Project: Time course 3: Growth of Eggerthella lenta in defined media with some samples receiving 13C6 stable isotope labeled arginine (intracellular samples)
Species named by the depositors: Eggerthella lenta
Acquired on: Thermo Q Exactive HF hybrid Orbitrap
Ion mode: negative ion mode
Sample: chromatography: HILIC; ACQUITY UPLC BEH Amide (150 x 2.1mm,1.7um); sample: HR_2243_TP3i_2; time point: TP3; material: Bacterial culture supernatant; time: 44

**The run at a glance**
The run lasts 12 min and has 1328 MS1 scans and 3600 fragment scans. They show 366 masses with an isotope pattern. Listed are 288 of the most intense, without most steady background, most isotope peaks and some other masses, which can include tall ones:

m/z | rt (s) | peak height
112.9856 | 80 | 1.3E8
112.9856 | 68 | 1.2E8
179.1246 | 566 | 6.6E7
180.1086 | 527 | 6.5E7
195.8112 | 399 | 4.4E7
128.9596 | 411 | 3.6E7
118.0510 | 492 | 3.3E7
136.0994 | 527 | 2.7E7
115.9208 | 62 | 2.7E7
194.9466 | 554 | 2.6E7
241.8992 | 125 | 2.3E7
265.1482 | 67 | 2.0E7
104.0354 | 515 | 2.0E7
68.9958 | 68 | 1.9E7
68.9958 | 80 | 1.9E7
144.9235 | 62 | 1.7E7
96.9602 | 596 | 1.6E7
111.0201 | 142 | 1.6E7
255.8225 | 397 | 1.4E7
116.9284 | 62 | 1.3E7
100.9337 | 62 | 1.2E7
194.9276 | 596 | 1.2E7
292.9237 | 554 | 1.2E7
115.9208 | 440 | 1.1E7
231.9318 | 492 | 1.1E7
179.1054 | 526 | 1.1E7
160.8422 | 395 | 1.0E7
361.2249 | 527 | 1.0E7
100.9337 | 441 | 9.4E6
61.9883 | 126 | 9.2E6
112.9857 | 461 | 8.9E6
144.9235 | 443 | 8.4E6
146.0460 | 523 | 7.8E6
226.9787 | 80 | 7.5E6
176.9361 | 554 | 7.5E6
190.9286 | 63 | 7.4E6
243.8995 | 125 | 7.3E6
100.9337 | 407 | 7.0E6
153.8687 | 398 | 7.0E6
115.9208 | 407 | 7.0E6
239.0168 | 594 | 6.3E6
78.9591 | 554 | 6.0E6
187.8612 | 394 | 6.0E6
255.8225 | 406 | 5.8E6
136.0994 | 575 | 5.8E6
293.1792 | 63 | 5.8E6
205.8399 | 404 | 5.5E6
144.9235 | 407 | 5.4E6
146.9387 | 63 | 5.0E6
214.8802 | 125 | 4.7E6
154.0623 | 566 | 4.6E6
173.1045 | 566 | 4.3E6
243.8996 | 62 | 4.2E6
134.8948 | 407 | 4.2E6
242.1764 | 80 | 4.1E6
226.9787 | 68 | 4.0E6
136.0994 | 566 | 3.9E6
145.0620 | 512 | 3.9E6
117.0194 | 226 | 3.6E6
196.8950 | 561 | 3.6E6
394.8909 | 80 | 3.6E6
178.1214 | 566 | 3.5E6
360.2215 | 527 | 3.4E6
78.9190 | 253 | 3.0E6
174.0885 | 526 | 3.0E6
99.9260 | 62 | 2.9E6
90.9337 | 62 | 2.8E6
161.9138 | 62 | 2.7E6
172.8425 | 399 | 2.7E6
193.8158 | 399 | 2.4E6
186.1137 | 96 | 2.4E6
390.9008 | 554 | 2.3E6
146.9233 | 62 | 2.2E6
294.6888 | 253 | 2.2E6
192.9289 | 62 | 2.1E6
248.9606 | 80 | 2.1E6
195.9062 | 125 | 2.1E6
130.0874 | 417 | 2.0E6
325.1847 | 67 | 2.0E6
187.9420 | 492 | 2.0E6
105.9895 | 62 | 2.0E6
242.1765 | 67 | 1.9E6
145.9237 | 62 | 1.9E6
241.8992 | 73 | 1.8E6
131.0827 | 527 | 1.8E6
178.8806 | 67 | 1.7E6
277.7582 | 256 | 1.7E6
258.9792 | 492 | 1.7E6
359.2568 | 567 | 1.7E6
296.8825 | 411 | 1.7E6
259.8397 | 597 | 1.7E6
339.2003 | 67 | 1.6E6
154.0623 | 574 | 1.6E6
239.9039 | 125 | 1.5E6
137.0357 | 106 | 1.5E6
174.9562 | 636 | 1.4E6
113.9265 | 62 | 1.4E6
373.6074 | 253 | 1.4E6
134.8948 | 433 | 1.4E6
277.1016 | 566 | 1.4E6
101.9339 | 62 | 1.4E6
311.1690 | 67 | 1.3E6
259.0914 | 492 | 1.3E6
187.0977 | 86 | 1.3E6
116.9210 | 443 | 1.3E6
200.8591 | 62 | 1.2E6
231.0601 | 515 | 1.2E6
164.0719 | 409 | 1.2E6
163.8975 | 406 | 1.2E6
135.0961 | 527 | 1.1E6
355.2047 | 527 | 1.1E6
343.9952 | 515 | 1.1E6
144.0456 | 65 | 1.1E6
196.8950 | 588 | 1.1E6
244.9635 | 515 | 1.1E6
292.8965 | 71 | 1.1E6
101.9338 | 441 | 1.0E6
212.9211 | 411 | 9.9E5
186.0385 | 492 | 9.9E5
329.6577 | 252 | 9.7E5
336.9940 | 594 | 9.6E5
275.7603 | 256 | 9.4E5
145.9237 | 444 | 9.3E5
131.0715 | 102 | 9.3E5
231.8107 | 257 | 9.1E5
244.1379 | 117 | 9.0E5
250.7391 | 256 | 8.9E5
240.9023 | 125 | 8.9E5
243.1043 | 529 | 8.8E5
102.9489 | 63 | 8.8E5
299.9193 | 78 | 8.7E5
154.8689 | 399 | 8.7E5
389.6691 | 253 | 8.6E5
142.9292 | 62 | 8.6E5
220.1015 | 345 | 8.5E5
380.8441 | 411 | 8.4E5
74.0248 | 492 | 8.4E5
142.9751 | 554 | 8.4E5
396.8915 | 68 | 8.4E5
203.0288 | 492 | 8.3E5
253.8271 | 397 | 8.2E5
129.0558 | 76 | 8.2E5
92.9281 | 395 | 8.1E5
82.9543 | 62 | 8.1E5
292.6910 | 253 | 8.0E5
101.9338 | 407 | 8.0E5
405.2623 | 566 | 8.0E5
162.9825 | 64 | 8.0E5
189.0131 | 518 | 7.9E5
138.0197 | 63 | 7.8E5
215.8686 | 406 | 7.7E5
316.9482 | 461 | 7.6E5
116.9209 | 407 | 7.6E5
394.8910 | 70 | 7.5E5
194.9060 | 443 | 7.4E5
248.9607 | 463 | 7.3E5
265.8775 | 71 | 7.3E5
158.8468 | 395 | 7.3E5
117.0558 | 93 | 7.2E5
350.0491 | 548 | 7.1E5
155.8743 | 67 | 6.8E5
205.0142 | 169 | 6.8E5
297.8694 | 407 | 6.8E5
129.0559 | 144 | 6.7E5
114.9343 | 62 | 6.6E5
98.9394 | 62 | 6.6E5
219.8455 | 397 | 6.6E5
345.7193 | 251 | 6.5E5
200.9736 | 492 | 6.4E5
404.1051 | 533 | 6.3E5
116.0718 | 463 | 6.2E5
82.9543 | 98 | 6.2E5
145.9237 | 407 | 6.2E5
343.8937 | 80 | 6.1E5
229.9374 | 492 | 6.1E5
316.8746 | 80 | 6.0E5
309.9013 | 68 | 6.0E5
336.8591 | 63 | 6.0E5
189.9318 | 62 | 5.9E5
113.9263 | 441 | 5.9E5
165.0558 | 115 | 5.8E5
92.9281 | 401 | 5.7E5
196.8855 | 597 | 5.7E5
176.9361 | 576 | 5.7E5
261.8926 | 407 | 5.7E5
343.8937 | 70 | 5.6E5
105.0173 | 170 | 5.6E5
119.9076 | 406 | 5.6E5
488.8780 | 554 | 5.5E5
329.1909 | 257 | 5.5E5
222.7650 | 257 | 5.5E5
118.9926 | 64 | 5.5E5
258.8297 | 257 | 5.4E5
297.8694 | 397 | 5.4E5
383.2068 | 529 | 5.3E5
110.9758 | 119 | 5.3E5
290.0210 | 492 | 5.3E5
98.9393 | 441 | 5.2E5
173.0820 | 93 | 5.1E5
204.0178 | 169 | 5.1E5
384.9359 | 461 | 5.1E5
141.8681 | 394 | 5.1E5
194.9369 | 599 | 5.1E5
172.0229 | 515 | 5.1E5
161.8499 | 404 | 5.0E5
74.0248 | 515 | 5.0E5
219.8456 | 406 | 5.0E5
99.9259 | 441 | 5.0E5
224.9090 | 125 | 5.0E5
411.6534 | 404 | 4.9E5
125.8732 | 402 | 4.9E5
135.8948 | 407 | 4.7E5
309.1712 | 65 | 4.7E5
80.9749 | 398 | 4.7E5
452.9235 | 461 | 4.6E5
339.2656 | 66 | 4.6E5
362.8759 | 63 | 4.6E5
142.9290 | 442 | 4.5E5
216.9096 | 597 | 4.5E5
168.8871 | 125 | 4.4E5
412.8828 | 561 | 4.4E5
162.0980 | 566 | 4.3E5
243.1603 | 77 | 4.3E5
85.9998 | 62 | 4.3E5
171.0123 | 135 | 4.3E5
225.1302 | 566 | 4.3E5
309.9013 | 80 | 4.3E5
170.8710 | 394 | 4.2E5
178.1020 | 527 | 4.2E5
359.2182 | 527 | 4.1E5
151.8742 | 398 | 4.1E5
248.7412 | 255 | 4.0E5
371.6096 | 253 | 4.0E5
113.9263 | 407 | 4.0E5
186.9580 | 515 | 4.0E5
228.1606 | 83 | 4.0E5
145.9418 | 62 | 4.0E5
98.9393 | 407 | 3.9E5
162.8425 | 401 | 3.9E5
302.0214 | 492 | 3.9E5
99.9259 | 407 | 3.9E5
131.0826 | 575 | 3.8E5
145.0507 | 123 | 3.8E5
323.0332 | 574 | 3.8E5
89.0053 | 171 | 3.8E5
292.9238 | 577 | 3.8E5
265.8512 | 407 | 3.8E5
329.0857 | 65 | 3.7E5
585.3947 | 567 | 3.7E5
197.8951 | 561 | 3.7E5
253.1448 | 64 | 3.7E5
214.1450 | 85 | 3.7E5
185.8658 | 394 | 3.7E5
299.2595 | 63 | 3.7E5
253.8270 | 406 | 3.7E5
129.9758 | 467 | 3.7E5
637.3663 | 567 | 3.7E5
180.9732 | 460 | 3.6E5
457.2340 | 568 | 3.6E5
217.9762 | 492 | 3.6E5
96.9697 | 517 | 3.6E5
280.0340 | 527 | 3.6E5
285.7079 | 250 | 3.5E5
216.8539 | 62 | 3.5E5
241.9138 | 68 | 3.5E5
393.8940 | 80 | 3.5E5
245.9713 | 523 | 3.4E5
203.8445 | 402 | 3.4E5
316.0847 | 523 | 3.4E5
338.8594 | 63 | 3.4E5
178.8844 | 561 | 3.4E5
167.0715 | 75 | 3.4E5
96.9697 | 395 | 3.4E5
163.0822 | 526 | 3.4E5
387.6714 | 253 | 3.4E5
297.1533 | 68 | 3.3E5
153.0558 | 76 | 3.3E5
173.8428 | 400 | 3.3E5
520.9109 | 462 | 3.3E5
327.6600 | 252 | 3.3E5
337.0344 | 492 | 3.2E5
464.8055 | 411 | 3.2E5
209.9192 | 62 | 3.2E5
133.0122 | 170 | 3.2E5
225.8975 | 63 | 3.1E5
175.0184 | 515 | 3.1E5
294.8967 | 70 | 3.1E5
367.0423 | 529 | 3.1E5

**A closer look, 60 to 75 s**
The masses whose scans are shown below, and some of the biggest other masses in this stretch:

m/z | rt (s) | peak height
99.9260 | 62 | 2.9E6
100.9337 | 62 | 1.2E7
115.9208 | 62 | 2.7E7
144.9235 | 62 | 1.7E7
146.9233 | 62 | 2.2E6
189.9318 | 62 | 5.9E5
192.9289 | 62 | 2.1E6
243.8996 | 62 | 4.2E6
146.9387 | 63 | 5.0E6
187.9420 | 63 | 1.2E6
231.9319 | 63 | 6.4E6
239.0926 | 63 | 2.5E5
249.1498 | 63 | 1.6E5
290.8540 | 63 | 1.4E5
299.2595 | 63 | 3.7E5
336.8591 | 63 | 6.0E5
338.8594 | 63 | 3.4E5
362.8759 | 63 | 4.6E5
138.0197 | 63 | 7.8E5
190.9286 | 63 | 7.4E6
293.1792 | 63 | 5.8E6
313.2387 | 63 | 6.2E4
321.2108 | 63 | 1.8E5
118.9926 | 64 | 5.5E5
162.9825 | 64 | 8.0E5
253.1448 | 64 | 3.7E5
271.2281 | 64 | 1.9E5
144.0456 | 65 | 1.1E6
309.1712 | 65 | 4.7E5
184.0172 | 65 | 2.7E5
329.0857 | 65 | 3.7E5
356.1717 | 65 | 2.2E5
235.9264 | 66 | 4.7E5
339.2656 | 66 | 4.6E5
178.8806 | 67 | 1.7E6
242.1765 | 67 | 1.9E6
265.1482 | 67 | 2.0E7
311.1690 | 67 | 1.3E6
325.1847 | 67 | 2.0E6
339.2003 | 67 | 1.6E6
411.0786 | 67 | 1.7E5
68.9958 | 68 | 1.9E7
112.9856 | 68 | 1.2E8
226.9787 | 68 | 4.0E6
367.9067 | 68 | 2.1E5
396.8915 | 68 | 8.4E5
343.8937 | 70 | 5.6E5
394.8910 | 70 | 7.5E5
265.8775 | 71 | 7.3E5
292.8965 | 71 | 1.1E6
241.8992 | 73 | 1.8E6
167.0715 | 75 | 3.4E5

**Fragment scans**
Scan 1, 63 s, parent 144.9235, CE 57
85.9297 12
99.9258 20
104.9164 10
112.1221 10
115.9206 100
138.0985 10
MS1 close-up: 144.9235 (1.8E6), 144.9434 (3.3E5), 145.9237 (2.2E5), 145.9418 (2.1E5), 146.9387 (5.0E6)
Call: Likely inorganic or metal-containing ion. This scan alone may not settle the call. Estimated probability 0.78.

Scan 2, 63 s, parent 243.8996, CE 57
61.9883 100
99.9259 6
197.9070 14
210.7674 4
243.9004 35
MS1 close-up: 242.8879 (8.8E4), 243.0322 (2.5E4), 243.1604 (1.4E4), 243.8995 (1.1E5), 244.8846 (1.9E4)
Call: Likely inorganic or metal-containing ion. This scan alone may not settle the call. Estimated probability 0.78.

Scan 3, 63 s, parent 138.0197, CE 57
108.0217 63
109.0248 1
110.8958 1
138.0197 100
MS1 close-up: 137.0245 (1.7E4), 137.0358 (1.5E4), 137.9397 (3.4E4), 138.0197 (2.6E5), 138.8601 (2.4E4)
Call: Likely formula C6H5NO3 ([M-H]-, ion C6H4NO3-).

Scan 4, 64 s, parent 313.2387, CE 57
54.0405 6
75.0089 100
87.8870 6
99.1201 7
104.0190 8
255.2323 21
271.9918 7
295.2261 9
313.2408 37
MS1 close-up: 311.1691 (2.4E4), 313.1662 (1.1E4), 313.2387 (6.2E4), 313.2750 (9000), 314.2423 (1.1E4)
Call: Likely formula C18H34O4 ([M-H]-, ion C18H33O4-). Estimated probability 0.76.
Candidates for C18H34O4 [M-H]-, with the chance of each:
47% 2-hexadecanoyloxyacetic acid, CCCCCCCCCCCCCCCC(=O)OCC(=O)O
53% not listed
Fragment ions:
m/z 313.2408 precursor
m/z 255.2323 C16H31O2- (loss of C2H2O2)
m/z 75.0089 C2H3O3-

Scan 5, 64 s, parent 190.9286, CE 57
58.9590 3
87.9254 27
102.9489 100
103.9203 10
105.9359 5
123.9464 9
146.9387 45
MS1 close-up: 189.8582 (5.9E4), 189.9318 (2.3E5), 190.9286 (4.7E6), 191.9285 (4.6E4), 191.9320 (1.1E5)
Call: Likely inorganic or metal-containing ion. Estimated probability 0.80.

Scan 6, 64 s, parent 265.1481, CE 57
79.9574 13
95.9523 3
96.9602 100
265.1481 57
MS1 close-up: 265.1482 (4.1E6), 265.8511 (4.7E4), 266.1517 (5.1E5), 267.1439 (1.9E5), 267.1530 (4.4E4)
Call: [M-H]- of C12H26O4S: Dodecyl sulfate, CCCCCCCCCCCCOS(=O)(=O)O, or an isomer much like it. Estimated probability 0.91. Likely class: Organic sulfuric acids and derivatives.
Fragment ions:
m/z 265.1481 precursor
m/z 96.9602 HO4S-

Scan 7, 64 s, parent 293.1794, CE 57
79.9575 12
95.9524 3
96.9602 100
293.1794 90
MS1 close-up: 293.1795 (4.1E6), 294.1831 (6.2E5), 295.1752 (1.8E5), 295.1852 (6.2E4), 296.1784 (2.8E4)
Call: Likely formula C14H30O4S ([M-H]-, ion C14H29O4S-). Estimated probability 0.98. Likely class: Organic sulfuric acids and derivatives.
Fragment ions:
m/z 293.1794 precursor
m/z 96.9602 HO4S-

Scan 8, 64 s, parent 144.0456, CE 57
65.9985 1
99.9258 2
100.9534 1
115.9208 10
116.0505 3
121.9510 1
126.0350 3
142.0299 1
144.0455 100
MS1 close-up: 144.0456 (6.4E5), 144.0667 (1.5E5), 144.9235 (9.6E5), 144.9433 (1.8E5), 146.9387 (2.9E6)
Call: Likely formula C9H7NO ([M-H]-, ion C9H6NO-).

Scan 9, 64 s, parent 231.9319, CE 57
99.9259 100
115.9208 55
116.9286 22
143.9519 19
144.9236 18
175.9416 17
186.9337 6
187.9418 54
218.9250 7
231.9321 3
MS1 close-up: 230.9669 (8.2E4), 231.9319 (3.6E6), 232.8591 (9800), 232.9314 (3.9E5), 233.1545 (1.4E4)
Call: Likely inorganic or metal-containing ion. Estimated probability 0.80.

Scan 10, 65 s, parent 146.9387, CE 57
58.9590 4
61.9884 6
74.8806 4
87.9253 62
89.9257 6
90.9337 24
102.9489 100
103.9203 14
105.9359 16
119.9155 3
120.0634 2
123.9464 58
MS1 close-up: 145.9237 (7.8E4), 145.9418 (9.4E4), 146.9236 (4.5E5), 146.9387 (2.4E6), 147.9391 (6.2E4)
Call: Likely inorganic or metal-containing ion. Estimated probability 0.80.

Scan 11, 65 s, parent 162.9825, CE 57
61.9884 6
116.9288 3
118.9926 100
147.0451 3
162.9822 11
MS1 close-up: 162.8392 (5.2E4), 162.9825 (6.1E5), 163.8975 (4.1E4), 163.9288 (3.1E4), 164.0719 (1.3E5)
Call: Likely PFPrA, O=C(O)C(F)(F)C(F)(F)F (C3HF5O2, [M-H]-). Estimated probability 0.85.
Candidates for C3HF5O2 [M-H]-, with the chance of each:
85% PFPrA, O=C(O)C(F)(F)C(F)(F)F
15% not listed
Fragment ions:
m/z 162.9822 precursor
m/z 118.9926 C2F5- (loss of CO2)

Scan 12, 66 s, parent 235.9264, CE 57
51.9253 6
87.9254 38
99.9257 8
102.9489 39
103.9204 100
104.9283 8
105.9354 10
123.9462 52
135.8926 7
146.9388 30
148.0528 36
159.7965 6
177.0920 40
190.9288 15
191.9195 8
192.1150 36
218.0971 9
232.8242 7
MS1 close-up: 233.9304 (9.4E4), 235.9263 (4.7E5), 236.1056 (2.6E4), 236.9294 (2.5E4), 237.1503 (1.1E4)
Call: Likely inorganic or metal-containing ion. Estimated probability 0.80.

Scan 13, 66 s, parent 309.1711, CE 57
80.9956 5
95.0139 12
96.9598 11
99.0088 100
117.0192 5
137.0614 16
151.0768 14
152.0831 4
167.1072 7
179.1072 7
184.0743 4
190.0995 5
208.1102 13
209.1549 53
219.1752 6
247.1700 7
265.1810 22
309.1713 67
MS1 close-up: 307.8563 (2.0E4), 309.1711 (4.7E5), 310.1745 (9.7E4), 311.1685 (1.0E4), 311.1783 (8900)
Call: Ion formula C17H25O5-; adduct and structure open. Estimated probability 1.00.
Fragment ions:
m/z 309.1713 precursor
m/z 265.1810 C16H25O3- (loss of CO2)
m/z 247.1700 C16H23O2- (loss of CH2O3)
m/z 219.1752 C15H23O- (loss of C2H2O4)
m/z 209.1549 C13H21O2-
m/z 208.1102 C12H16O3-•
m/z 179.1072 C11H15O2-
m/z 167.1072 C10H15O2-
m/z 151.0768 C9H11O2-
m/z 137.0614 C8H9O2-
m/z 117.0192 C4H5O4-
m/z 99.0088 C4H3O3-
m/z 95.0139 C5H3O2-

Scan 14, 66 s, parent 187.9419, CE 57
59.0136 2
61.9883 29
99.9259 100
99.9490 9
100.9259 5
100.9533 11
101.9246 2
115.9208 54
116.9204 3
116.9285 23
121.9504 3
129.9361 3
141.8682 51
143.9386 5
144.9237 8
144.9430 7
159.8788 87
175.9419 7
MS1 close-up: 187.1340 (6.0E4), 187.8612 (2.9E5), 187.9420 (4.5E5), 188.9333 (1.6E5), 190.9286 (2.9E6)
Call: Likely inorganic or metal-containing ion. Estimated probability 0.80.

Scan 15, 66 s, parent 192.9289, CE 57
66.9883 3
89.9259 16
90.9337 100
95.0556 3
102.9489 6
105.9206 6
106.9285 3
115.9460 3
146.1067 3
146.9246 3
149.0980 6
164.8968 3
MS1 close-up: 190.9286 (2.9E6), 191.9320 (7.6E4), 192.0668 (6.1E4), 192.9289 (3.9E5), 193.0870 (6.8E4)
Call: Likely inorganic or metal-containing ion. Estimated probability 0.80.

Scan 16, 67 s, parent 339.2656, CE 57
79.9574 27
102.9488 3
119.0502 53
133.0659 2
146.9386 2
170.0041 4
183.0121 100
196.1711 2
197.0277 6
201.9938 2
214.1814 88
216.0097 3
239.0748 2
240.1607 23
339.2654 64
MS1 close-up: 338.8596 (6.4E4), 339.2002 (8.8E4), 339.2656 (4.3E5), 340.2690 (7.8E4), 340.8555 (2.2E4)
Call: Ion formula C19H35N2O3-; adduct and structure open. Estimated probability 1.00.
Fragment ions:
m/z 339.2654 precursor
m/z 240.1607 C13H22NO3- (loss of C6H13N)
m/z 214.1814 C12H24NO2-
m/z 119.0502 C8H7O-

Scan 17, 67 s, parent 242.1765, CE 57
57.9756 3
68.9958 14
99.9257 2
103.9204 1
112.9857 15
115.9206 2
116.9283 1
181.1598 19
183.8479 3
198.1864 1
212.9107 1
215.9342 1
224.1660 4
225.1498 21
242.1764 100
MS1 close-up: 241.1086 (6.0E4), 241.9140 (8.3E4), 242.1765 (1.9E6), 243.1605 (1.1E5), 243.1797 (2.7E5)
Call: Likely formula C13H25NO3 ([M-H]-, ion C13H24NO3-). Estimated probability 0.98. Likely class: Fatty Acyls.
Candidates for C13H25NO3 [M-H]-, with the chance of each:
19% 13-amino-13-oxotridecanoic acid, NC(=O)CCCCCCCCCCCC(=O)O (in silico)
81% not listed
Fragment ions:
m/z 242.1764 precursor
m/z 225.1498 C13H21O3- (loss of NH3)
m/z 224.1660 C13H22NO2- (loss of H2O)
m/z 198.1864 C12H24NO- (loss of CO2)
m/z 181.1598 C12H21O- (loss of CH3NO2)

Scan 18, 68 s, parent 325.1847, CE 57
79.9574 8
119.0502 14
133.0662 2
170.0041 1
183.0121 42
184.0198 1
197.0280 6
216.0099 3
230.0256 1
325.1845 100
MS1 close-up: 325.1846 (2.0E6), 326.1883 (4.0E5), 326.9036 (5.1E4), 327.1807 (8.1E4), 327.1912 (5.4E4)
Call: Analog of C11-LAS (CCCCCCC(CCCC)c1ccc(S(=O)(=O)O)cc1); mass difference +14.0157, +CH2. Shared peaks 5, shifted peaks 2. Formula C18H30O3S, [M-H]-. Probably one more CH2 (methylated form or homolog); the site is not known.
Fragment ions:
m/z 325.1845 precursor
m/z 197.0280 C9H9O3S-
m/z 183.0121 C8H7O3S-
m/z 133.0662 C9H9O-
m/z 119.0502 C8H7O-

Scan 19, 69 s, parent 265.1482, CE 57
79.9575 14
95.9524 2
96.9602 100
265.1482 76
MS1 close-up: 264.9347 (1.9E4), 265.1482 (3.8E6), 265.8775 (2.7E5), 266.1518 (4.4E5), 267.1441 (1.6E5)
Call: [M-H]- of C12H26O4S: Dodecyl sulfate, CCCCCCCCCCCCOS(=O)(=O)O, or an isomer much like it. Estimated probability 0.91. Likely class: Organic sulfuric acids and derivatives.
Fragment ions:
m/z 265.1482 precursor
m/z 96.9602 HO4S-

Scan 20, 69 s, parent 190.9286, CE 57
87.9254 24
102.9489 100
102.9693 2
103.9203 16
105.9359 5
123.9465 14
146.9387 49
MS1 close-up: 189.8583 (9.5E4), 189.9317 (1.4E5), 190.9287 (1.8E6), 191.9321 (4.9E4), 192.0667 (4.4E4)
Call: Likely inorganic or metal-containing ion. Estimated probability 0.80.

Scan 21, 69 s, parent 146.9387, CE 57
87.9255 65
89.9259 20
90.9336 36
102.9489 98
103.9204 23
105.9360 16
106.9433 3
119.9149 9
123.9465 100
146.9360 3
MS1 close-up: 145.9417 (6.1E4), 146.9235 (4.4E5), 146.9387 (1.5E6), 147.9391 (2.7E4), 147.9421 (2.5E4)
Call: Likely inorganic or metal-containing ion. Estimated probability 0.80.

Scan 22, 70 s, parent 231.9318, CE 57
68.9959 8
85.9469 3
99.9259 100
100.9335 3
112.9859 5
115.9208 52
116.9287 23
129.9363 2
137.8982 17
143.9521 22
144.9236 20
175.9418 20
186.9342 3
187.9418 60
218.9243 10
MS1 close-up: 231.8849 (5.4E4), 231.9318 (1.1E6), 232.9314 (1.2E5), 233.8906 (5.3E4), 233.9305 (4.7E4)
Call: Likely inorganic or metal-containing ion. Estimated probability 0.80.

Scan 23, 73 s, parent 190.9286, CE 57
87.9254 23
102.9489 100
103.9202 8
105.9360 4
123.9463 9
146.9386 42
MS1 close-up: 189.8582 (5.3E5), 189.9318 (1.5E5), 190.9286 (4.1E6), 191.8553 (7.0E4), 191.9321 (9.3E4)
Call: Likely inorganic or metal-containing ion. Estimated probability 0.80.

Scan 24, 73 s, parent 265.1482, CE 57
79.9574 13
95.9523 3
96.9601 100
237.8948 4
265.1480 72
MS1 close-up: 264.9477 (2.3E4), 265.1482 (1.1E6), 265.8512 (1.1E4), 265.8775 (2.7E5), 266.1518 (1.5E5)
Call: [M-H]- of C12H26O4S: Dodecyl sulfate, CCCCCCCCCCCCOS(=O)(=O)O, or an isomer much like it. Estimated probability 0.91. Likely class: Organic sulfuric acids and derivatives.
Fragment ions:
m/z 265.1480 precursor
m/z 96.9601 HO4S-

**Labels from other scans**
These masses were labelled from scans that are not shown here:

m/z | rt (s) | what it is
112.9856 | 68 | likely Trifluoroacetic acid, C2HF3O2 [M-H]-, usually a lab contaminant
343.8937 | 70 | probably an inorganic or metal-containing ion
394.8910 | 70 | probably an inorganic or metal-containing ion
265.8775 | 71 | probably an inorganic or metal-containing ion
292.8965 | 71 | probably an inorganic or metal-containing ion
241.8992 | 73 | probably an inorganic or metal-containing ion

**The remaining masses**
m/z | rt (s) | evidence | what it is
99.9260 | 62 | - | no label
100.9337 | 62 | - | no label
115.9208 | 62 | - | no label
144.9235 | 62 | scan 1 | probably an inorganic or metal-containing ion
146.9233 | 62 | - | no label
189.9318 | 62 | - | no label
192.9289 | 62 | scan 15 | probably an inorganic or metal-containing ion
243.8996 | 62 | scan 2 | probably an inorganic or metal-containing ion
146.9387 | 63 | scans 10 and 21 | probably an inorganic or metal-containing ion
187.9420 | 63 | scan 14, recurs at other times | probably an inorganic or metal-containing ion (perhaps background, or a peak's tail)
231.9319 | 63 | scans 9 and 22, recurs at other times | probably an inorganic or metal-containing ion (perhaps background, or a peak's tail)
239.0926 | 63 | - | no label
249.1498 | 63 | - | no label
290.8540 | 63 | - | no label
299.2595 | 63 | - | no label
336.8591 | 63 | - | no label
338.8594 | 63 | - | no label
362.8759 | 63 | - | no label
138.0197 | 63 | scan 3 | probably C6H5NO3 [M-H]-
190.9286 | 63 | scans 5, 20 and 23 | probably an inorganic or metal-containing ion
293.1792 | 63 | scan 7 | probably C14H30O4S [M-H]-
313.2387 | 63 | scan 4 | probably C18H34O4 [M-H]-
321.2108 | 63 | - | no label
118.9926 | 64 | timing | probably an in-source fragment of the molecule that gives 162.9825 (likely PFPrA)
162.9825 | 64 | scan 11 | likely PFPrA, C3HF5O2 [M-H]-
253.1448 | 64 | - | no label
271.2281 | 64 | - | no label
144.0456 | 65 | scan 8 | probably C9H7NO [M-H]-
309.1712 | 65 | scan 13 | C17H25O5-
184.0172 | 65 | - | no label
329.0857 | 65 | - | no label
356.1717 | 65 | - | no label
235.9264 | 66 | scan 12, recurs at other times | probably an inorganic or metal-containing ion (perhaps background, or a peak's tail)
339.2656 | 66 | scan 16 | C19H35N2O3-
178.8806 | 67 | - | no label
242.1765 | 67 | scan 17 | probably C13H25NO3 [M-H]-
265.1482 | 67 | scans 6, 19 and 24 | Dodecyl sulfate or an isomer, C12H26O4S [M-H]-, usually a lab contaminant
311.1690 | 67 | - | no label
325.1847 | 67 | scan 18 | probably C18H30O3S [M-H]-
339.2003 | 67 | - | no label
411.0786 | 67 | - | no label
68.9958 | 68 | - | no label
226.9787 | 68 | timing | probably [2M-H]- of the molecule that gives 112.9856 (likely Trifluoroacetic acid), usually a lab contaminant
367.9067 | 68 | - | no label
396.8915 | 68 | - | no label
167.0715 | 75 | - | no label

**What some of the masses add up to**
- At 64 s, 2 masses probably come from one molecule, likely PFPrA (C3HF5O2): 162.9825 [M-H]- and 118.9926 fragment.
- At 68 s, 2 masses probably come from one molecule, likely Trifluoroacetic acid (C2HF3O2), usually a lab contaminant: 112.9856 [M-H]- and 226.9787 [2M-H]-.